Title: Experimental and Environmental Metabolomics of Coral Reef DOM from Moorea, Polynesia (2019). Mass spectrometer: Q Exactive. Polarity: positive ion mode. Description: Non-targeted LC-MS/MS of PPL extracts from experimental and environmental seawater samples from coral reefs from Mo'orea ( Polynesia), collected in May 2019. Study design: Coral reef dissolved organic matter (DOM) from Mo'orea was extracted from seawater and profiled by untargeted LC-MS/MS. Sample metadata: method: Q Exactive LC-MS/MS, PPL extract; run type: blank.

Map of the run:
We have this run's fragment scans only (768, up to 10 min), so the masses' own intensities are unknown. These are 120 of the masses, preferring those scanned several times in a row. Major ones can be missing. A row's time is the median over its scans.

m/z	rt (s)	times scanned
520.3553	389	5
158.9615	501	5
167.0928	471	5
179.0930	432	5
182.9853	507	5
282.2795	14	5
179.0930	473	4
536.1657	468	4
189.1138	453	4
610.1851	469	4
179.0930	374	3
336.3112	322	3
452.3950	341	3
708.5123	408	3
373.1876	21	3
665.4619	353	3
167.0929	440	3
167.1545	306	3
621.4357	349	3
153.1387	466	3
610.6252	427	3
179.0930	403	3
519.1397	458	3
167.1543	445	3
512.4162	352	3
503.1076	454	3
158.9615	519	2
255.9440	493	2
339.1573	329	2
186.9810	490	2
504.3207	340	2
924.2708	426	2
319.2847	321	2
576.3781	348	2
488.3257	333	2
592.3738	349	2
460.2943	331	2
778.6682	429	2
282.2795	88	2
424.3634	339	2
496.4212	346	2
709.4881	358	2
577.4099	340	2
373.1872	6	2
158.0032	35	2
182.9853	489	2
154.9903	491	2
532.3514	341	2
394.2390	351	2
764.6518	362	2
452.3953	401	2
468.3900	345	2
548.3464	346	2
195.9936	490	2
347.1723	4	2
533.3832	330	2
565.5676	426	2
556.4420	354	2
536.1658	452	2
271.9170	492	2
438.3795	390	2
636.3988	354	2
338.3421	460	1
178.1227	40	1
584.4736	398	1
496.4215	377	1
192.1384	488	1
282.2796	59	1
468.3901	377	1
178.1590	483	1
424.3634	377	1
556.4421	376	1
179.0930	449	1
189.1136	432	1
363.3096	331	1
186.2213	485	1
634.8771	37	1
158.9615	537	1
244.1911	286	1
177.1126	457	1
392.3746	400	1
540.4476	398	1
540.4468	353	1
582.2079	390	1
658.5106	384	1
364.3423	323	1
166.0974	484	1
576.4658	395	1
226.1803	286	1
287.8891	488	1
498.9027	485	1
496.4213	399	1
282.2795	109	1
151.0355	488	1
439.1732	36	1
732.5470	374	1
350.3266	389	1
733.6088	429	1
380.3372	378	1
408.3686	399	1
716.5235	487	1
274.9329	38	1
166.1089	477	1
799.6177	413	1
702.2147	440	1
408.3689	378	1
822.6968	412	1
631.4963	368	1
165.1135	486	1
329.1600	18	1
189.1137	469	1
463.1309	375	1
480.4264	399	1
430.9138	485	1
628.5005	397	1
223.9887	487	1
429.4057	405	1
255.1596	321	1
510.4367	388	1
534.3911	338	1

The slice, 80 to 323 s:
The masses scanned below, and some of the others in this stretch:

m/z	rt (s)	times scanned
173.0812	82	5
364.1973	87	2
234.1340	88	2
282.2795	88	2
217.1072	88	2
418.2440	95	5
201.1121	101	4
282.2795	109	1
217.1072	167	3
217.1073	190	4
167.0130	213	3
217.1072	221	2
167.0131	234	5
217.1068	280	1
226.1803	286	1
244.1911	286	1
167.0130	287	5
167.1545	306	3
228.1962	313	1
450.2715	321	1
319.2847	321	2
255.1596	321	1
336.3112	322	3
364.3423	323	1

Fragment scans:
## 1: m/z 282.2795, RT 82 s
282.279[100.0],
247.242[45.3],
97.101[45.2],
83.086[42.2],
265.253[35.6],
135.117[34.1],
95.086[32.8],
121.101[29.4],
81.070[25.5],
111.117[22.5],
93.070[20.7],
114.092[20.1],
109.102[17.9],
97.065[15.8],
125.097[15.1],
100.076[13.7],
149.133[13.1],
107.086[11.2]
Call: C18H35NO, [M+H]+: FA 18:1 amide or an isomer (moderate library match). Double-bond position and branching are not determined. Belongs to fatty acid amide.
Peaks: 81.070: C6H9+; 83.086: C6H11+; 93.070: C7H9+; 95.086: C7H11+; 97.101: C7H13+; 100.076: C5H10NO+; 107.086: C8H11+; 109.102: C8H13+; 111.117: C8H15+; 114.092: C6H12NO+; 121.101: C9H13+; 125.097: C8H13O+; 135.117: C10H15+; 149.133: C11H17+; 247.242: C18H31+ loss of H2O + NH3; 265.253: C18H33O+ loss of NH3; 282.279: precursor

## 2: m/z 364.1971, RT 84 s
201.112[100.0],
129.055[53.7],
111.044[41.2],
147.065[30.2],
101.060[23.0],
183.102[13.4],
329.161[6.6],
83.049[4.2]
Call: Ion C16H30NO8+, likely [M+NH4]+ of C16H26O8; structure open. Likely class: Carboxylic acids and derivatives.
Peaks: 83.049: C5H7O+; 101.060: C5H9O2+; 111.044: C6H7O2+; 129.055: C6H9O3+; 147.065: C6H11O4+; 183.102: C10H15O3+; 201.112: C10H17O4+; 329.161: C16H25O7+ loss of H2O + NH3
Chance of each structure for C16H26O8 [M+NH4]+: 6-[4-(5-carboxypentanoyloxy)butoxy]-6-oxohexanoic acid, O=C(O)CCCCC(=O)OCCCCOC(=O)CCCCC(=O)O (0.61); 6-[3-(5-carboxypentanoyloxy)butoxy]-6-oxohexanoic acid, CC(CCOC(=O)CCCCC(=O)O)OC(=O)CCCCC(=O)O (0.15); not listed (0.24)

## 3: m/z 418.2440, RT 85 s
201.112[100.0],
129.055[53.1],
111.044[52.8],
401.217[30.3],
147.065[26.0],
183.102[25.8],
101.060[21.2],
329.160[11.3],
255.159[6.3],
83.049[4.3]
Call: Composition C20H36NO8+; not identified further.
Peaks: 83.049: C5H7O+; 101.060: C5H9O2+; 111.044: C6H7O2+; 129.055: C6H9O3+; 147.065: C6H11O4+; 183.102: C10H15O3+; 201.112: C10H17O4+; 255.159: C14H23O4+; 329.160: C16H25O7+ loss of C4H11NO; 401.217: C20H33O8+ loss of NH3

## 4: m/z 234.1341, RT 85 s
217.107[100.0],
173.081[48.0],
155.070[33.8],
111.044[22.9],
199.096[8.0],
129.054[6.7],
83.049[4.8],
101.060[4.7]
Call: Composition C10H20NO5+; not identified further.
Peaks: 83.049: C5H7O+; 101.060: C5H9O2+; 111.044: C6H7O2+; 129.054: C6H9O3+; 155.070: C8H11O3+; 173.081: C8H13O4+ loss of C2H7NO; 199.096: C10H15O4+ loss of H2O + NH3; 217.107: C10H17O5+ loss of NH3

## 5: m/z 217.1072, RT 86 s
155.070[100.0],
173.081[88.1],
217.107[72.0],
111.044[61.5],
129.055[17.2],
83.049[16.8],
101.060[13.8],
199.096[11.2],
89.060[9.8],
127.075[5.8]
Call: Composition C10H17O5+; not identified further.
Peaks: 83.049: C5H7O+; 89.060: C4H9O2+; 101.060: C5H9O2+; 111.044: C6H7O2+; 127.075: C7H11O2+ loss of C3H6O3; 129.055: C6H9O3+ loss of C4H8O2; 155.070: C8H11O3+ loss of C2H6O2; 173.081: C8H13O4+ loss of C2H4O; 199.096: C10H15O4+ loss of H2O; 217.107: precursor

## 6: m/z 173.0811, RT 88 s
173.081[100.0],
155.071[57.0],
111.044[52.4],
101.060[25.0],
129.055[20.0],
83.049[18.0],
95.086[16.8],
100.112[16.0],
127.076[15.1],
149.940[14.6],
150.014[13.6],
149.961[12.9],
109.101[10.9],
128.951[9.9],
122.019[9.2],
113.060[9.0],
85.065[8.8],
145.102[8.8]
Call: Composition C8H13O4+; not identified further. May be an in-source fragment.
Peaks: 83.049: C5H7O+ loss of C3H6O3; 85.065: C5H9O+ loss of C3H4O3; 95.086: C7H11+ loss of CH2O4; 101.060: C5H9O2+ loss of C3H4O2; 111.044: C6H7O2+ loss of C2H6O2; 113.060: C6H9O2+ loss of C2H4O2; 127.076: C7H11O2+ loss of CH2O2; 129.055: C6H9O3+ loss of C2H4O; 155.071: C8H11O3+ loss of H2O; 173.081: precursor

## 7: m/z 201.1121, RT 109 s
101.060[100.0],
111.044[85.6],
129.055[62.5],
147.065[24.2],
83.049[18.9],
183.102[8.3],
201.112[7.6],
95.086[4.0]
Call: Composition C10H17O4+; not identified further. May be an in-source fragment.
Peaks: 83.049: C5H7O+; 95.086: C7H11+; 101.060: C5H9O2+; 111.044: C6H7O2+ loss of C4H10O2; 129.055: C6H9O3+ loss of C4H8O; 147.065: C6H11O4+ loss of C4H6; 183.102: C10H15O3+ loss of H2O; 201.112: precursor

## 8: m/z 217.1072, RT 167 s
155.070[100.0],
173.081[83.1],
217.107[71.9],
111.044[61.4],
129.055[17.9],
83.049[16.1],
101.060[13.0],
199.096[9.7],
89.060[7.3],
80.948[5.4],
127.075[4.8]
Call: [M+H]+ of C10H16O5; best candidate, uncertain: Lactone G (AA-DEG), O=C1CCCCC(=O)OCCOCCO1.
Peaks: 83.049: C5H7O+; 89.060: C4H9O2+; 101.060: C5H9O2+; 111.044: C6H7O2+; 127.075: C7H11O2+ loss of C3H6O3; 129.055: C6H9O3+ loss of C4H8O2; 155.070: C8H11O3+ loss of C2H6O2; 173.081: C8H13O4+ loss of C2H4O; 199.096: C10H15O4+ loss of H2O; 217.107: precursor
Chance of each structure for C10H16O5 [M+H]+: Lactone G (AA-DEG), O=C1CCCCC(=O)OCCOCCO1 (0.51); not listed (0.49)

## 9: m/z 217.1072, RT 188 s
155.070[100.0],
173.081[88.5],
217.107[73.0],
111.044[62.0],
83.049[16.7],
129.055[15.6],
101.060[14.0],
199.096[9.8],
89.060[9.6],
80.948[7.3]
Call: [M+H]+ of C10H16O5; best candidate, uncertain: Lactone G (AA-DEG), O=C1CCCCC(=O)OCCOCCO1.
Peaks: 83.049: C5H7O+; 89.060: C4H9O2+; 101.060: C5H9O2+; 111.044: C6H7O2+; 129.055: C6H9O3+ loss of C4H8O2; 155.070: C8H11O3+ loss of C2H6O2; 173.081: C8H13O4+ loss of C2H4O; 199.096: C10H15O4+ loss of H2O; 217.107: precursor
Chance of each structure for C10H16O5 [M+H]+: Lactone G (AA-DEG), O=C1CCCCC(=O)OCCOCCO1 (0.51); not listed (0.49)

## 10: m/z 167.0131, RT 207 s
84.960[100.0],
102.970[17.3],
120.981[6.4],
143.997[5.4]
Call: Reads as inorganic or metal-containing ion.

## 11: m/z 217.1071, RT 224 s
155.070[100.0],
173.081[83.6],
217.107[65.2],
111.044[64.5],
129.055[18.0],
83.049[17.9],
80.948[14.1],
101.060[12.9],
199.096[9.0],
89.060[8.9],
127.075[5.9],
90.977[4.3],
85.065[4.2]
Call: [M+H]+ of C10H16O5; best candidate, uncertain: Lactone G (AA-DEG), O=C1CCCCC(=O)OCCOCCO1.
Peaks: 83.049: C5H7O+; 85.065: C5H9O+; 89.060: C4H9O2+; 101.060: C5H9O2+; 111.044: C6H7O2+; 127.075: C7H11O2+ loss of C3H6O3; 129.055: C6H9O3+ loss of C4H8O2; 155.070: C8H11O3+ loss of C2H6O2; 173.081: C8H13O4+ loss of C2H4O; 199.096: C10H15O4+ loss of H2O; 217.107: precursor
Chance of each structure for C10H16O5 [M+H]+: Lactone G (AA-DEG), O=C1CCCCC(=O)OCCOCCO1 (0.51); not listed (0.49)

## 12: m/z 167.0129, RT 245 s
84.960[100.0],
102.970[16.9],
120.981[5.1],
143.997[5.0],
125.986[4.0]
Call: Reads as inorganic or metal-containing ion.

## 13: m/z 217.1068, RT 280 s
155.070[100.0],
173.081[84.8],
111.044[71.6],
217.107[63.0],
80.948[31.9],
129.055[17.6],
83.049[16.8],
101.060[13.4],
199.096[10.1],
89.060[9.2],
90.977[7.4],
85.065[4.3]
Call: Ion C10H17O5+, likely [M+H]+ of C10H16O5; structure open.
Peaks: 83.049: C5H7O+; 85.065: C5H9O+; 89.060: C4H9O2+; 101.060: C5H9O2+; 111.044: C6H7O2+; 129.055: C6H9O3+ loss of C4H8O2; 155.070: C8H11O3+ loss of C2H6O2; 173.081: C8H13O4+ loss of C2H4O; 199.096: C10H15O4+ loss of H2O; 217.107: precursor
Chance of each structure: Lactone G (AA-DEG), O=C1CCCCC(=O)OCCOCCO1 as [M+H]+ (0.29); bis(2-hydroxyethyl) hexanedioate, O=C(CCCCC(=O)OCCO)OCCO as [M+H-H2O]+ (0.05); not listed (0.66)

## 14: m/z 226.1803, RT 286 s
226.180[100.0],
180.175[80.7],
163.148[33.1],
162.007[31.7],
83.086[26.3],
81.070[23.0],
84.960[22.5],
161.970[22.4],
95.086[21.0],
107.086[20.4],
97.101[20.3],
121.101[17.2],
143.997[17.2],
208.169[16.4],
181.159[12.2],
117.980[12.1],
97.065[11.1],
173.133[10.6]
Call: Composition C13H24NO2+; not identified further.
Peaks: 81.070: C6H9+; 83.086: C6H11+; 95.086: C7H11+; 97.065: C6H9O+; 97.101: C7H13+; 107.086: C8H11+; 121.101: C9H13+; 163.148: C12H19+ loss of CH5NO2; 173.133: C13H17+ loss of 2 H2O + NH3; 180.175: C12H22N+ loss of CH2O2; 181.159: C12H21O+ loss of CH3NO; 208.169: C13H22NO+ loss of H2O; 226.180: precursor
Chance of each structure: 13-amino-13-oxotridecanoic acid, NC(=O)CCCCCCCCCCCC(=O)O as [M+H-H2O]+ (in silico) (0.07); 12-cyanododecanoic acid, N#CCCCCCCCCCCCC(=O)O as [M+H]+ (0.04); not listed (0.89)

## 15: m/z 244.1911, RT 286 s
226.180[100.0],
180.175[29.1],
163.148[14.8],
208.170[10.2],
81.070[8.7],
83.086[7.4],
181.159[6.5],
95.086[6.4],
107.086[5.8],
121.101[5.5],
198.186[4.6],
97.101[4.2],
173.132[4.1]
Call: Ion C13H26NO3+, likely [M+H]+ of C13H25NO3; structure open. Likely class: Fatty Acyls.
Peaks: 81.070: C6H9+; 83.086: C6H11+; 95.086: C7H11+; 97.101: C7H13+; 107.086: C8H11+; 121.101: C9H13+; 163.148: C12H19+; 173.132: C13H17+; 180.175: C12H22N+ loss of CH2O2 + H2O; 181.159: C12H21O+ loss of CH5NO2; 198.186: C12H24NO+ loss of CH2O2; 208.170: C13H22NO+ loss of 2 H2O; 226.180: C13H24NO2+ loss of H2O
Chance of each structure for C13H25NO3 [M+H]+: 13-amino-13-oxotridecanoic acid, NC(=O)CCCCCCCCCCCC(=O)O (in silico) (0.21); not listed (0.79)

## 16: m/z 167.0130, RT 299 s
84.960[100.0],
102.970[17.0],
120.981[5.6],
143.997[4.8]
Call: Reads as inorganic or metal-containing ion.

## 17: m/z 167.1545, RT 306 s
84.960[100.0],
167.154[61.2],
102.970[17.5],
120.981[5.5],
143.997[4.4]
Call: Best ion formula, uncertain: C10H19N2+. This spectrum alone may not be enough to confirm it. Much of the strong signal is not assigned to this ion.

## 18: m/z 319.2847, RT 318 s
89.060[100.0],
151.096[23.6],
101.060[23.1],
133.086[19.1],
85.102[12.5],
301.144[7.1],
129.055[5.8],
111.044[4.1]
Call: [M+H]+ of C18H38O4; probably Triethylene Glycol Monododecyl Ether, CCCCCCCCCCCCOCCOCCOCCO or a near isomer. Likely class: Organooxygen compounds.
Peaks: 85.102: C6H13+; 101.060: C5H9O2+; 151.096: C6H15O4+

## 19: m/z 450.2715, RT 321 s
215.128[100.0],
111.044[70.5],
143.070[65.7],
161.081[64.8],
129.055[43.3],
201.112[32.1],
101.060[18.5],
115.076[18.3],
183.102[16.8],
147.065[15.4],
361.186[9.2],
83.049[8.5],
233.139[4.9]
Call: Ion C21H40NO9+, likely [M+NH4]+ of C21H36O9; structure open.
Peaks: 83.049: C5H7O+; 101.060: C5H9O2+; 111.044: C6H7O2+; 115.076: C6H11O2+; 129.055: C6H9O3+; 143.070: C7H11O3+; 147.065: C6H11O4+; 161.081: C7H13O4+; 183.102: C10H15O3+; 201.112: C10H17O4+; 215.128: C11H19O4+; 233.139: C11H21O5+; 361.186: C17H29O8+ loss of C4H11NO

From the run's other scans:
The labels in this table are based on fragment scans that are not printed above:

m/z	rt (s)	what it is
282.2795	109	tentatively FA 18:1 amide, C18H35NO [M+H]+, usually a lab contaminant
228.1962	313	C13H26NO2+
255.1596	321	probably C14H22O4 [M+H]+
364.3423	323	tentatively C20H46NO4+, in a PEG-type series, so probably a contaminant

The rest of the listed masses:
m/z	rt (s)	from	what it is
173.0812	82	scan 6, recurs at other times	C8H13O4+ (perhaps background, or a peak's tail)
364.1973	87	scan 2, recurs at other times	probably C16H26O8 [M+NH4]+ (perhaps background, or a peak's tail)
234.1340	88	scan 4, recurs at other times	C10H20NO5+ (perhaps background, or a peak's tail)
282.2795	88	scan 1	tentatively FA 18:1 amide or an isomer, C18H35NO [M+H]+, usually a lab contaminant
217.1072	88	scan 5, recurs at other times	C10H17O5+ (perhaps background, or a peak's tail)
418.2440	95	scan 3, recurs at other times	C20H36NO8+ (perhaps background, or a peak's tail)
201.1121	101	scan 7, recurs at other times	C10H17O4+ (perhaps background, or a peak's tail)
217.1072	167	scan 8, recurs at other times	tentatively Lactone G (AA-DEG), C10H16O5 [M+H]+, usually a lab contaminant (perhaps background, or a peak's tail)
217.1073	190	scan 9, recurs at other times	tentatively Lactone G (AA-DEG), C10H16O5 [M+H]+, usually a lab contaminant (perhaps background, or a peak's tail)
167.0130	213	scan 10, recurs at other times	probably an inorganic or metal-containing ion (perhaps background, or a peak's tail)
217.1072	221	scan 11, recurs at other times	tentatively Lactone G (AA-DEG), C10H16O5 [M+H]+, usually a lab contaminant (perhaps background, or a peak's tail)
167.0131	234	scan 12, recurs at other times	probably an inorganic or metal-containing ion (perhaps background, or a peak's tail)
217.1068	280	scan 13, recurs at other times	probably C10H16O5 [M+H]+ (perhaps background, or a peak's tail)
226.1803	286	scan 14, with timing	probably [M+H-H2O]+ of the molecule that gives 244.1911 (C13H25NO3)
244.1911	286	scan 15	probably C13H25NO3 [M+H]+
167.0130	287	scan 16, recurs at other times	probably an inorganic or metal-containing ion (perhaps background, or a peak's tail)
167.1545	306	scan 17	tentatively C10H19N2+ (the spectrum may be mixed)
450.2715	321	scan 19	probably C21H36O9 [M+NH4]+
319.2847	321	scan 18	likely Triethylene Glycol Monododecyl Ether or an isomer, C18H38O4 [M+H]+, usually a lab contaminant
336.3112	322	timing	probably [M+NH4]+ of the molecule that gives 319.2847 (likely Triethylene Glycol Monododecyl Ether or an isomer), usually a lab contaminant

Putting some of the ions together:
- At 286 s, 2 masses probably come from one molecule, C13H25NO3: 244.1911 [M+H]+ and 226.1803 [M+H-H2O]+.
- At 321 s, 2 masses probably come from one molecule, likely Triethylene Glycol Monododecyl Ether or an isomer (C18H38O4), usually a lab contaminant: 319.2847 [M+H]+ and 336.3112 [M+NH4]+.